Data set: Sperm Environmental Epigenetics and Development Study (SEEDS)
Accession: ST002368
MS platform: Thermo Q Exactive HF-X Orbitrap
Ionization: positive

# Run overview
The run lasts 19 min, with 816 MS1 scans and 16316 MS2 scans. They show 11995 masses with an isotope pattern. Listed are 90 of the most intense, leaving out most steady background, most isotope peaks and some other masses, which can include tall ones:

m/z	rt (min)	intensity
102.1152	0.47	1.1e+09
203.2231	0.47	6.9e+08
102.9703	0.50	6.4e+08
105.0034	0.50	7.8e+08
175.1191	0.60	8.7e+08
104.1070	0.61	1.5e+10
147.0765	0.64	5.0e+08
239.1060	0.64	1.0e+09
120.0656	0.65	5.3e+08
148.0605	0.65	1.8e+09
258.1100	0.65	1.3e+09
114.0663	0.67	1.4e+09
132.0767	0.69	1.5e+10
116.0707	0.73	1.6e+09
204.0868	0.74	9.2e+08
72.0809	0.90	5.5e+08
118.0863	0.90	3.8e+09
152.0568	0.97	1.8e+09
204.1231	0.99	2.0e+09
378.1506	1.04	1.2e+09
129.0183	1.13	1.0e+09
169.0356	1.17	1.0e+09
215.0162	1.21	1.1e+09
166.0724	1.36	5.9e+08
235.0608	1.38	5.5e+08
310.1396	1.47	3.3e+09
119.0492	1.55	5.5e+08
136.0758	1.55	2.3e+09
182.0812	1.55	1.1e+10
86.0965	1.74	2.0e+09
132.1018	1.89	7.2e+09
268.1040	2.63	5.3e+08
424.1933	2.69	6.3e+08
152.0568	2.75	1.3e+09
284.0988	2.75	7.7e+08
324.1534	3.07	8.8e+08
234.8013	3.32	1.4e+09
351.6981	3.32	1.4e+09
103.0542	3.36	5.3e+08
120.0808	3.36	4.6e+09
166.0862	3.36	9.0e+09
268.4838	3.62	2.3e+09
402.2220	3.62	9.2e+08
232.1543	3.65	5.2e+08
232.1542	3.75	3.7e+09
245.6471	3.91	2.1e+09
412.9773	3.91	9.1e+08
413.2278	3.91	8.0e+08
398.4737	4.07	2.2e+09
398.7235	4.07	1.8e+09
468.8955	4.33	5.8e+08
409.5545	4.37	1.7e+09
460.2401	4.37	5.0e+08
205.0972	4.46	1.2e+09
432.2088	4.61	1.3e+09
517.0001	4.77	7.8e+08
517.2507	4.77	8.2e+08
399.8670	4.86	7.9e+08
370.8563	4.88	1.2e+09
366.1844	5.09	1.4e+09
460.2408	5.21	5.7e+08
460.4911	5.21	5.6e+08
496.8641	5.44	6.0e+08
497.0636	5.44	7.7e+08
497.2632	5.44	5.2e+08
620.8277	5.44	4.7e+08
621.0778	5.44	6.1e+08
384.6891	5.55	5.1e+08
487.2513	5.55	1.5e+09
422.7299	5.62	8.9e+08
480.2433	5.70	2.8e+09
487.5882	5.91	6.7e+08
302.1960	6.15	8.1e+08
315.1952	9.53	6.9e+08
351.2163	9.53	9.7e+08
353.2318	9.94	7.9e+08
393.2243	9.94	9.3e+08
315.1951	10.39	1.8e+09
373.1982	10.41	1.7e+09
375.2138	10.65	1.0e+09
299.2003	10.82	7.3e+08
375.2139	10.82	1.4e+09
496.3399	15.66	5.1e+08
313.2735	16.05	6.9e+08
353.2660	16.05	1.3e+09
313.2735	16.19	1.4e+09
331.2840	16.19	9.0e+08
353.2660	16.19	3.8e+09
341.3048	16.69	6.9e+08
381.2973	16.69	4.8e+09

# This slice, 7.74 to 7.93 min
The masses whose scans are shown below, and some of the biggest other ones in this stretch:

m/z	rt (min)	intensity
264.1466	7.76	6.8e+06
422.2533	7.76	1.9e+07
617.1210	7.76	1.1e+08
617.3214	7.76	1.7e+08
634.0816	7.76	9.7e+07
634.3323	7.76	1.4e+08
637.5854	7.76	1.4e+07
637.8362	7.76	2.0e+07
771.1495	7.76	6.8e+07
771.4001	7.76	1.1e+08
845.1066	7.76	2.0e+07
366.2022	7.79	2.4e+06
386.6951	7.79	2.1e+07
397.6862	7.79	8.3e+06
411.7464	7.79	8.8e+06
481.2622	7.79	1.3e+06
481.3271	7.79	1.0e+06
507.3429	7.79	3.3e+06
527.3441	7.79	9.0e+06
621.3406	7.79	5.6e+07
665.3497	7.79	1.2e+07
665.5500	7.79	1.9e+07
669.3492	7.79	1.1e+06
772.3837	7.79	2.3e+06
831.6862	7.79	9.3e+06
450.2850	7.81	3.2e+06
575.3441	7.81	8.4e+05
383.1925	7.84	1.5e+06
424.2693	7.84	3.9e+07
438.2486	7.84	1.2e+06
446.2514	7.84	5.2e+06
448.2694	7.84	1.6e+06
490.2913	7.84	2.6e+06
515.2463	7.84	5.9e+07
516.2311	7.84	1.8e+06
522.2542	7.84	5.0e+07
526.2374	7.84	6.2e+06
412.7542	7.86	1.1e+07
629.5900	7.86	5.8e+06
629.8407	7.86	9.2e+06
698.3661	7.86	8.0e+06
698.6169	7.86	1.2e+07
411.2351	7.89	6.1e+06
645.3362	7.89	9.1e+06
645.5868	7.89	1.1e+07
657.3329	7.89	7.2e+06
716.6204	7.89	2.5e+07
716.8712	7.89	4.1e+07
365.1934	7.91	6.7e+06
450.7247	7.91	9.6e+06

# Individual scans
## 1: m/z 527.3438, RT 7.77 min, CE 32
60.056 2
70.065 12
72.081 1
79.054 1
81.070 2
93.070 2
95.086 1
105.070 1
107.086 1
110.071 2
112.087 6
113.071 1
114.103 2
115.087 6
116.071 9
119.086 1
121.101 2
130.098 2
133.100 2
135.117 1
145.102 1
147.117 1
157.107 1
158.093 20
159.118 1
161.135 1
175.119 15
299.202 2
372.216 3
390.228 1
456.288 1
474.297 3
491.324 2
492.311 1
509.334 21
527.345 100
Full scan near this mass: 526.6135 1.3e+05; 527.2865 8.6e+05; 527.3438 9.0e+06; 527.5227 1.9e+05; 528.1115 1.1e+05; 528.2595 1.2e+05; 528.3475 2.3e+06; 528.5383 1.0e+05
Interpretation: Ion C26H47N4O7+, likely [M+H]+ of C26H46N4O7; structure open.
Peak formulas, by exact mass:
  70.065: C4H8N+
  72.081: C4H10N+
  79.054: C6H7+
  81.070: C6H9+
  93.070: C7H9+
  95.086: C7H11+
  105.070: C8H9+
  107.086: C8H11+
  110.071: C5H8N3+
  112.087: C5H10N3+
  113.071: C5H9N2O+
  114.103: C5H12N3+
  115.087: C5H11N2O+
  116.071: C5H10NO2+
  119.086: C9H11+
  121.101: C9H13+
  130.098: C5H12N3O+
  135.117: C10H15+
  145.102: C11H13+
  147.117: C11H15+
  158.093: C6H12N3O2+
  159.118: C12H15+
  175.119: C6H15N4O2+
  474.297: C26H40N3O5+
  491.324: C26H43N4O5+
  509.334: C26H45N4O6+
  527.345: C26H47N4O7+ (precursor)

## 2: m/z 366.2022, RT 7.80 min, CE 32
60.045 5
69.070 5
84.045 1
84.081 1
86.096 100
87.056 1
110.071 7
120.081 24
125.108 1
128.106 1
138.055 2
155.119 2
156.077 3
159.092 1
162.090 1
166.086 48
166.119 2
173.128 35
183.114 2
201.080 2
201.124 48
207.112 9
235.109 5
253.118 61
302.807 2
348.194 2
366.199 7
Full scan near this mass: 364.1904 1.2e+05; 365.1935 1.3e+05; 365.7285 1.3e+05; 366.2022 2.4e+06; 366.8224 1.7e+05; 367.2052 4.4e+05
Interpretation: [M+H]+ of C18H27N3O5; a weak lead is Leu-Ser-Phe, CC(C)CC(N)C(=O)NC(CO)C(=O)NC(Cc1ccccc1)C(=O)O or something close to it. Class: Polypeptides.
Peak formulas, by exact mass:
  60.045: C2H6NO+
  69.070: C5H9+
  86.096: C5H12N+
  110.071: C5H8N3+
  120.081: C8H10N+
  166.086: C9H12NO2+
  173.128: C8H17N2O2+
  201.124: C9H17N2O3+
  207.112: C11H15N2O2+
  253.118: C12H17N2O4+
  366.199: C18H28N3O5+ (precursor)
Chance of each structure for C18H27N3O5 [M+H]+:
  Leu-Ser-Phe, CC(C)CC(N)C(=O)NC(CO)C(=O)NC(Cc1ccccc1)C(=O)O, p=0.32
  Ile-Ser-Phe, CCC(C)C(N)C(=O)NC(CO)C(=O)NC(Cc1ccccc1)C(=O)O, p=0.10
  other, p=0.58

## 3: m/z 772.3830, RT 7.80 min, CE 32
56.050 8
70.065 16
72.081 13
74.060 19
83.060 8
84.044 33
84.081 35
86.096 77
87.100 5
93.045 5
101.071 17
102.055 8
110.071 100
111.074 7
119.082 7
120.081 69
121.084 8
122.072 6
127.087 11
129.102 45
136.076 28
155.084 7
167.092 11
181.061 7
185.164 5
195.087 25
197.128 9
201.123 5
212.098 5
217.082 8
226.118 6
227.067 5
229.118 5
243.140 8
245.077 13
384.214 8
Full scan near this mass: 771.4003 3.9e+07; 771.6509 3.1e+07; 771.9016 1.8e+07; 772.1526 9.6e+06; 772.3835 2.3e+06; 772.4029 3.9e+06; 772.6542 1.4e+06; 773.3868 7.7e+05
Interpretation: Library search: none. No confident formula. Small ions: 136.076 C8H10NO+, 129.102 C6H13N2O+, 127.087 C6H11N2O+, 122.072 C6H8N3+, 120.081 C8H10N+, 119.082 C4H11N2O2+, 110.071 C5H8N3+, 102.055 C4H8NO2+, 101.071 C4H9N2O+, 86.096 C5H12N+, 84.081 C5H10N+, 84.044 C4H6NO+, 83.060 C4H7N2+, 74.060 C3H8NO+, 72.081 C4H10N+, 70.065 C4H8N+, 56.050 C3H6N+. Often a marker: 136.076 (tyrosine immonium), 120.081 (phenylalanine immonium), 110.071 (histidine immonium); isomers are possible. The spectrum may be mixed.

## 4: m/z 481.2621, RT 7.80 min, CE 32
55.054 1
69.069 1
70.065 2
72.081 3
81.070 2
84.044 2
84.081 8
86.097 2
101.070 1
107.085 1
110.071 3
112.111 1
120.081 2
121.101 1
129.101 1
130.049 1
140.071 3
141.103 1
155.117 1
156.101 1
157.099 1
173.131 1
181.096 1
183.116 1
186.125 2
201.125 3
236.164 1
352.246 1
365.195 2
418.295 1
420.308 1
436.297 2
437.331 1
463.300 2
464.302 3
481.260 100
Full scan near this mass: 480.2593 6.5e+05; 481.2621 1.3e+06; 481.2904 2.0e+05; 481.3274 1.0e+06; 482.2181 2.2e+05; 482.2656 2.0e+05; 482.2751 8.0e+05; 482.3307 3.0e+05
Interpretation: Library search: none. Tentative formulas, best first: C18H37N6O9+ 0.43. Small ions: 141.103 C7H13N2O+, 140.071 C7H10NO2+, 130.049 C5H8NO3+, 120.081 C8H10N+, 110.071 C5H8N3+, 107.085 C8H11+, 86.097 C5H12N+, 84.081 C5H10N+, 81.070 C6H9+, 72.081 C4H10N+, 70.065 C4H8N+, 55.054 C4H7+. Often a marker: 120.081 (phenylalanine immonium), 110.071 (histidine immonium), 86.097 (leucine or isoleucine immonium); isomers are possible.

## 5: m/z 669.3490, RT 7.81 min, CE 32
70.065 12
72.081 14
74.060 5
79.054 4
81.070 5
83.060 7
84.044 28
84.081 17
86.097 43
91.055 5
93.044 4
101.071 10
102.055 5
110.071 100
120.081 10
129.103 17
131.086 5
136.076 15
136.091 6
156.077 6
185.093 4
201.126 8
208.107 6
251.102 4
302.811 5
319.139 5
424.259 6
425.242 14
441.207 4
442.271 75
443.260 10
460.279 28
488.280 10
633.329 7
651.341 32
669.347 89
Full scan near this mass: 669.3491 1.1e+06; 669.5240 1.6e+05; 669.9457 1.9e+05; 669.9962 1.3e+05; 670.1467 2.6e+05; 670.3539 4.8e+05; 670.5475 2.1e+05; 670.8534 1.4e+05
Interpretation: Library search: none. Tentative formulas, best first: C35H49N4O9+ 0.39. Neutral losses: H2O to 651.341. Small ions: 156.077 C6H10N3O2+, 136.076 C8H10NO+, 129.103 C6H13N2O+, 120.081 C8H10N+, 110.071 C5H8N3+, 102.055 C4H8NO2+, 101.071 C4H9N2O+, 86.097 C5H12N+, 84.081 C5H10N+, 84.044 C4H6NO+, 83.060 C4H7N2+, 74.060 C3H8NO+, 72.081 C4H10N+, 70.065 C4H8N+. Often a marker: 110.071 (histidine immonium), 86.097 (leucine or isoleucine immonium), 84.081 (lysine or pipecolate immonium); isomers are possible.

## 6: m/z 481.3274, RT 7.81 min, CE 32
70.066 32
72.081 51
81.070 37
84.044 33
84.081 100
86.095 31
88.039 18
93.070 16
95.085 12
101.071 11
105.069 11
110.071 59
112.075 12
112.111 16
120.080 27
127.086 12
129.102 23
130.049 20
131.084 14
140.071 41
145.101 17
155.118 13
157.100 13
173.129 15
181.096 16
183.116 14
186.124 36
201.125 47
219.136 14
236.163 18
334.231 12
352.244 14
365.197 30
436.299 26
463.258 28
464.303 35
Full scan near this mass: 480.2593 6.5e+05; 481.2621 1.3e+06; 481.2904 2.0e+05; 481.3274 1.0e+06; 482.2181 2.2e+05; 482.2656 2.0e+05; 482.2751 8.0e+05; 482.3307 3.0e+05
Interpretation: The ion is C26H45N2O6+. This scan alone may not settle the call. The spectrum may be mixed.
Peak formulas, by exact mass:
  70.066: C4H8N+
  72.081: C4H10N+
  81.070: C6H9+
  84.044: C4H6NO+
  84.081: C5H10N+
  88.039: C3H6NO2+
  93.070: C7H9+
  101.071: C4H9N2O+
  105.069: C8H9+
  112.111: C7H14N+
  127.086: C6H11N2O+
  129.102: C6H13N2O+
  140.071: C7H10NO2+
  145.101: C11H13+
  155.118: C8H15N2O+
  173.129: C8H17N2O2+
  365.197: C20H29O6+

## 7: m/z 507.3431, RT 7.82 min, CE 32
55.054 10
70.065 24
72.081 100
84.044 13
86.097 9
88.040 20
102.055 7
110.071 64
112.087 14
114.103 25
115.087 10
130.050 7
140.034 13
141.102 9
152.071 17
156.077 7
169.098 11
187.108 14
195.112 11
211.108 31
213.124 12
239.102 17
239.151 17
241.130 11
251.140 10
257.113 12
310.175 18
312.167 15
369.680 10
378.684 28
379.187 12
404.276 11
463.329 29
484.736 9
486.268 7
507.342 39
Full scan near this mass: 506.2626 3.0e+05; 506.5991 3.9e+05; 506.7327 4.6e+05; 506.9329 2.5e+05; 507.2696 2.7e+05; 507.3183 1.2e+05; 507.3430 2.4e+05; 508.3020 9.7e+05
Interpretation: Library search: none. No confident formula. Small ions: 156.077 C6H10N3O2+, 152.071 C8H10NO2+, 141.102 C7H13N2O+, 140.034 C6H6NO3+, 130.050 C5H8NO3+, 115.087 C5H11N2O+, 114.103 C5H12N3+, 112.087 C5H10N3+, 110.071 C5H8N3+, 102.055 C4H8NO2+, 88.040 C3H6NO2+, 86.097 C5H12N+, 84.044 C4H6NO+, 72.081 C4H10N+, 70.065 C4H8N+, 55.054 C4H7+. Often a marker: 110.071 (histidine immonium), 70.065 (proline immonium); isomers are possible. The spectrum may be mixed.

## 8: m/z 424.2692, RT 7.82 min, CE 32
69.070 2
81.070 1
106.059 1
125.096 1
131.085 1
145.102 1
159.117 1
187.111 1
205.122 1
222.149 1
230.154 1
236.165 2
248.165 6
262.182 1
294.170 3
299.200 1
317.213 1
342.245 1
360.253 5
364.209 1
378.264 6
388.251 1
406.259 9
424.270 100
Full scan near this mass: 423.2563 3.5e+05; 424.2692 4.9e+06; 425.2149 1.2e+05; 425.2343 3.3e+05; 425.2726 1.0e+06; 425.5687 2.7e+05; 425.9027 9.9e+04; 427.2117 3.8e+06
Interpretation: Ion C23H38NO6+, likely [M+H]+ of C23H37NO6; structure open.
Peak formulas, by exact mass:
  69.070: C5H9+
  81.070: C6H9+
  125.096: C8H13O+
  131.085: C10H11+
  145.102: C11H13+
  159.117: C12H15+
  205.122: C13H17O2+
  222.149: C13H20NO2+
  230.154: C15H20NO+
  236.165: C14H22NO2+
  248.165: C15H22NO2+
  294.170: C16H24NO4+
  299.200: C20H27O2+
  360.253: C22H34NO3+
  378.264: C22H36NO4+
  406.259: C23H36NO5+
  424.270: C23H38NO6+ (precursor)

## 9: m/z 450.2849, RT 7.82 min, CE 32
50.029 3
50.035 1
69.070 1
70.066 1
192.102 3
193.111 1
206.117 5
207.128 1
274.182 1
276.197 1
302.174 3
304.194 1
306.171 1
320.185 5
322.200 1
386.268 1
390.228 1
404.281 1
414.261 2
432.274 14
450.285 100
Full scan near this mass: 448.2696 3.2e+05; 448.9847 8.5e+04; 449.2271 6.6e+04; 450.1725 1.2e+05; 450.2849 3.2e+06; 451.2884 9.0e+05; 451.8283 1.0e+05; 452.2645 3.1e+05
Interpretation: Tentative composition C25H40NO6+.
Peak formulas, by exact mass:
  69.070: C5H9+
  192.102: C11H14NO2+
  206.117: C12H16NO2+
  302.174: C18H24NO3+
  306.171: C17H24NO4+
  320.185: C18H26NO4+
  386.268: C24H36NO3+
  390.228: C22H32NO5+
  404.281: C24H38NO4+
  432.274: C25H38NO5+
  450.285: C25H40NO6+ (precursor)

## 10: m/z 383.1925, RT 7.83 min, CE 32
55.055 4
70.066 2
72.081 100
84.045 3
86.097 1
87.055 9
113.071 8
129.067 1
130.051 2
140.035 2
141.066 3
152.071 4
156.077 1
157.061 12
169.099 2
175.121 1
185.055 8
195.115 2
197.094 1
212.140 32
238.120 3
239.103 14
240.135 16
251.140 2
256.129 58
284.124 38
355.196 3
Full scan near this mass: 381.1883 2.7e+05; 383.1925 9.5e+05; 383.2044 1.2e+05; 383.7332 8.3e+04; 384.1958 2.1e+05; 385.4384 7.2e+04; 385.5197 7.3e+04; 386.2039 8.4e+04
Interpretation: Tentative composition C17H27N4O6+.
Peak formulas, by exact mass:
  55.055: C4H7+
  72.081: C4H10N+
  87.055: C3H7N2O+
  113.071: C5H9N2O+
  152.071: C8H10NO2+
  157.061: C6H9N2O3+
  185.055: C7H9N2O4+
  212.140: C10H18N3O2+
  239.103: C11H15N2O4+
  240.135: C11H18N3O3+
  256.129: C11H18N3O4+
  284.124: C12H18N3O5+

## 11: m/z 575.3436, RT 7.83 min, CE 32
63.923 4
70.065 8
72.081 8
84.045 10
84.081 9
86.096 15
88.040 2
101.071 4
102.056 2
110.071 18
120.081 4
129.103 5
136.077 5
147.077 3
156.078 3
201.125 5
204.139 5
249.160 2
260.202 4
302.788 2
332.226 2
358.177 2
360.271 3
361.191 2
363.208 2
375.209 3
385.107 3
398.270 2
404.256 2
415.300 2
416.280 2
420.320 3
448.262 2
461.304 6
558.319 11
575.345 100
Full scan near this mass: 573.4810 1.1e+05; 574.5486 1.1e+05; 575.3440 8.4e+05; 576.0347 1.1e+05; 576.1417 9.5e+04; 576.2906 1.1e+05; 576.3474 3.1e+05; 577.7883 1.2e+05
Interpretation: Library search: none. No confident formula. Neutral losses: NH3 to 558.319. Small ions: 147.077 C5H11N2O3+, 129.103 C6H13N2O+, 120.081 C8H10N+, 110.071 C5H8N3+, 101.071 C4H9N2O+, 88.040 C3H6NO2+, 86.096 C5H12N+, 84.081 C5H10N+, 84.045 C4H6NO+, 72.081 C4H10N+, 70.065 C4H8N+. Often a marker: 120.081 (phenylalanine immonium), 110.071 (histidine immonium), 86.096 (leucine or isoleucine immonium); isomers are possible.

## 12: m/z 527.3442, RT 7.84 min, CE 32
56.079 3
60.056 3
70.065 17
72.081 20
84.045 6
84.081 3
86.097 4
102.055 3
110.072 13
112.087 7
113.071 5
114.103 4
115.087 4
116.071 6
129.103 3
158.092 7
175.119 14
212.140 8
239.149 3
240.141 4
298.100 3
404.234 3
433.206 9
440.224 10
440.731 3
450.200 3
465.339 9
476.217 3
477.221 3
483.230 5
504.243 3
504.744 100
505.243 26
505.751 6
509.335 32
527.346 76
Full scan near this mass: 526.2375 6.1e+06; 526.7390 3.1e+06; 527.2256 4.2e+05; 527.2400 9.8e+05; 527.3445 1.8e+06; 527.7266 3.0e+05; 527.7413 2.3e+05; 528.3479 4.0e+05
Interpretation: Tentative composition C26H47N4O7+. This scan alone may not settle the call. The spectrum may be mixed.

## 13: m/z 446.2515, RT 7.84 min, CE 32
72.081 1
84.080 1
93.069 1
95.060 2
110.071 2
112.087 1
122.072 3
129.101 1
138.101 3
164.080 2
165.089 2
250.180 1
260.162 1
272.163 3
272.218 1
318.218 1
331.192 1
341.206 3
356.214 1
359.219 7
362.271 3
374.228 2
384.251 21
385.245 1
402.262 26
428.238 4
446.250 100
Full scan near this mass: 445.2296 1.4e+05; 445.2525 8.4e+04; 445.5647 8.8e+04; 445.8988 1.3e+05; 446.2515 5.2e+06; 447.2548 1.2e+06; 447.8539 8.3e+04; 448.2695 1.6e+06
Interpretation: Comes out with scan 8, and the two masses fit one molecule, C23H37NO6, as [M+H]+ there and [M+Na]+ here. That would make the ion C23H37NNaO6+.
Peak formulas, by exact mass:
  165.089: C8H14NaO2+
  359.219: C20H32NaO4+
  384.251: C22H35NNaO3+
  402.262: C22H37NNaO4+
  446.250: C23H37NNaO6+ (precursor)

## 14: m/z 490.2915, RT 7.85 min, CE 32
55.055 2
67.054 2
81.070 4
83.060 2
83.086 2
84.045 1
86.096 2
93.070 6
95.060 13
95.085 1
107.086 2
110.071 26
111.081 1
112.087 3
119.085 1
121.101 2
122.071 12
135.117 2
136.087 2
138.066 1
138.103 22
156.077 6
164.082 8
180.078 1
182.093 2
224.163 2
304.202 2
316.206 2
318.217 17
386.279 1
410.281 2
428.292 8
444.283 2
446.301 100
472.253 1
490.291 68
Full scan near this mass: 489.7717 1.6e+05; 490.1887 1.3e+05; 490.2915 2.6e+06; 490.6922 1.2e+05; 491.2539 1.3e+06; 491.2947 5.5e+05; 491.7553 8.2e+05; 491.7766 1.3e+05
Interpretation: Ion C26H40N3O6+, likely [M+H]+ of C26H39N3O6; structure open. This scan alone may not settle the call.
Peak formulas, by exact mass:
  93.070: C7H9+
  95.060: C5H7N2+
  110.071: C5H8N3+
  122.071: C6H8N3+
  138.103: C7H12N3+
  156.077: C6H10N3O2+
  164.082: C8H10N3O+
  318.217: C18H28N3O2+
  428.292: C25H38N3O3+
  446.301: C25H40N3O4+
  490.291: C26H40N3O6+ (precursor)

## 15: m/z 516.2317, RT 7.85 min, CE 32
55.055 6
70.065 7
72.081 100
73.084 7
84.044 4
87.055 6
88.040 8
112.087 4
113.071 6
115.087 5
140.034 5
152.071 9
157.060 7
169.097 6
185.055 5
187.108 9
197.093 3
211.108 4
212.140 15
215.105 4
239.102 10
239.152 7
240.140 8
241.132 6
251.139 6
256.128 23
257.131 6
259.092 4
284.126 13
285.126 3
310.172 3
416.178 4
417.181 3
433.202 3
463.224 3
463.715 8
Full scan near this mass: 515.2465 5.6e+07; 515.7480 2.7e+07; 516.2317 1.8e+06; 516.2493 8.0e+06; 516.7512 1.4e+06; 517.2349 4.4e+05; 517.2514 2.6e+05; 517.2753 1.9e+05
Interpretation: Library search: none. No confident formula. Small ions: 169.097 C8H13N2O2+, 152.071 C8H10NO2+, 113.071 C5H9N2O+, 88.040 C3H6NO2+, 87.055 C3H7N2O+, 72.081 C4H10N+, 70.065 C4H8N+, 55.055 C4H7+. The spectrum may be mixed.

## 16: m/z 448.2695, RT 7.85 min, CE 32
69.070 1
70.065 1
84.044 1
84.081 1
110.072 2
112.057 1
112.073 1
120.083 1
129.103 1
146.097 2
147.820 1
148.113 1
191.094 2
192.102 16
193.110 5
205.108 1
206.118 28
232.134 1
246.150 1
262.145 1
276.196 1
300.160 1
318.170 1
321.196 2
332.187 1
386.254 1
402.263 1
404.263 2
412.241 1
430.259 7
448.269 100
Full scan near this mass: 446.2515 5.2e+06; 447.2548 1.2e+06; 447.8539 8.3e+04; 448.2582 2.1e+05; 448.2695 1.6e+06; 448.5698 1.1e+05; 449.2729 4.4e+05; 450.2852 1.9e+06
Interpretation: Tentative composition C25H38NO6+.
Peak formulas, by exact mass:
  84.081: C5H10N+
  146.097: C10H12N+
  192.102: C11H14NO2+
  193.110: C11H15NO2+•
  206.118: C12H16NO2+
  318.170: C18H24NO4+
  430.259: C25H36NO5+
  448.269: C25H38NO6+ (precursor)

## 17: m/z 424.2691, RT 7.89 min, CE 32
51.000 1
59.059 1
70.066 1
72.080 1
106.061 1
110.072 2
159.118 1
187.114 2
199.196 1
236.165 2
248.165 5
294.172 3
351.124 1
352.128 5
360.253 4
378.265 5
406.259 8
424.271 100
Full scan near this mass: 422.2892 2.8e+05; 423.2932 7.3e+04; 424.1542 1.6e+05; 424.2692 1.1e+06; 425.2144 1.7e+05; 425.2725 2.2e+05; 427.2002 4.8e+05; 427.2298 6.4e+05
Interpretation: Ion C23H38NO6+, likely [M+H]+ of C23H37NO6; structure open.
Peak formulas, by exact mass:
  70.066: C4H8N+
  72.080: C4H10N+
  159.118: C12H15+
  236.165: C14H22NO2+
  248.165: C15H22NO2+
  360.253: C22H34NO3+
  378.265: C22H36NO4+
  406.259: C23H36NO5+
  424.271: C23H38NO6+ (precursor)

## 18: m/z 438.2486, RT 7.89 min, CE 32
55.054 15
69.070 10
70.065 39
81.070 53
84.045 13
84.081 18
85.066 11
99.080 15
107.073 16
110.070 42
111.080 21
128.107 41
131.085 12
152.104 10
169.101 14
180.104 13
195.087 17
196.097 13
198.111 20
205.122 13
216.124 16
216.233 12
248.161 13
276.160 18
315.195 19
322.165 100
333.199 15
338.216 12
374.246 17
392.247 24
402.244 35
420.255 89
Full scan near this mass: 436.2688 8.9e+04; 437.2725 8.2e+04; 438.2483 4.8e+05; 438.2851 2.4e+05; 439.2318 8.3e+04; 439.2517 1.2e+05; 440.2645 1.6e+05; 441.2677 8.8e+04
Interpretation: Tentative composition C23H36NO7+.
Peak formulas, by exact mass:
  55.054: C4H7+
  69.070: C5H9+
  70.065: C4H8N+
  81.070: C6H9+
  84.045: C4H6NO+
  84.081: C5H10N+
  85.066: C5H9O+
  107.073: C7H9N+•
  111.080: C7H11O+
  128.107: C7H14NO+
  131.085: C10H11+
  169.101: C13H13+
  195.087: C7H15O6+
  196.097: C10H14NO3+
  205.122: C13H17O2+
  276.160: C16H22NO3+
  322.165: C17H24NO5+
Chance of each structure for C23H35NO7 [M+H]+:
  CC(=O)OC1CC(O)C2(C)C(OC(C)=O)C3C(CC(C)C12)OC(=O)C3CN1CCCC1, p=0.15
  CC(=O)OC1CC(OC(C)=O)C2(C)C(O)C3C(CC(C)C12)OC(=O)C3CN1CCCC1, p=0.08
  other, p=0.77

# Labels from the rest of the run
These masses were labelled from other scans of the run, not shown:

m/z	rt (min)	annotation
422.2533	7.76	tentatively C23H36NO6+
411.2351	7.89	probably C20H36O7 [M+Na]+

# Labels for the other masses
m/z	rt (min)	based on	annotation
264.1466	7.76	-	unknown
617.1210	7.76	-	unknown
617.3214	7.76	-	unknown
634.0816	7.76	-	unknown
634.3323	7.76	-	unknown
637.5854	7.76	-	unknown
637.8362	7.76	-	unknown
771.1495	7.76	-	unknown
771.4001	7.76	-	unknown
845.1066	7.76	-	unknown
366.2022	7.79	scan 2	tentatively Leu-Ser-Phe or an isomer, C18H27N3O5 [M+H]+
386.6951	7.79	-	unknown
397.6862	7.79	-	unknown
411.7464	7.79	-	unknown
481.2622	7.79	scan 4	unknown
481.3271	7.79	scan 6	probably C26H45N2O6+ (the spectrum may be mixed)
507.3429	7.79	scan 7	unknown
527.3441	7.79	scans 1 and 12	probably C26H46N4O7 [M+H]+
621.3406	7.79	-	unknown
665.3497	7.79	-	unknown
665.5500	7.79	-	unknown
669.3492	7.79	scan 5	unknown
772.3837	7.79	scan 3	unknown
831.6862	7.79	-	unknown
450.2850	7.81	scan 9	tentatively C25H40NO6+
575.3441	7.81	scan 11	unknown
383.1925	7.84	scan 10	tentatively C17H27N4O6+
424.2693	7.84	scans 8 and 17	probably C23H37NO6 [M+H]+
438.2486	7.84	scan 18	tentatively C23H36NO7+
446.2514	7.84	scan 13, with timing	probably [M+Na]+ of the molecule that gives 424.2693 (C23H37NO6)
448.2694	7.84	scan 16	tentatively C25H38NO6+
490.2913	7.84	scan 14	probably C26H39N3O6 [M+H]+
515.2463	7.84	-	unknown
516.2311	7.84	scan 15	unknown
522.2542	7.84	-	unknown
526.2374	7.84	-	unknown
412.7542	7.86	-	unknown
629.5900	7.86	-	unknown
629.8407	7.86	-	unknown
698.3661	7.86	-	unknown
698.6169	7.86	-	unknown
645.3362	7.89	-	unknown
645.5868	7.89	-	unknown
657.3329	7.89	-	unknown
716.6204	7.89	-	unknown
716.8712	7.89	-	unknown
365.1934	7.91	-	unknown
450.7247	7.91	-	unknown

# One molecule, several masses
- At 7.84 min, 2 masses probably come from one molecule, C23H37NO6: 424.2693 [M+H]+ and 446.2514 [M+Na]+.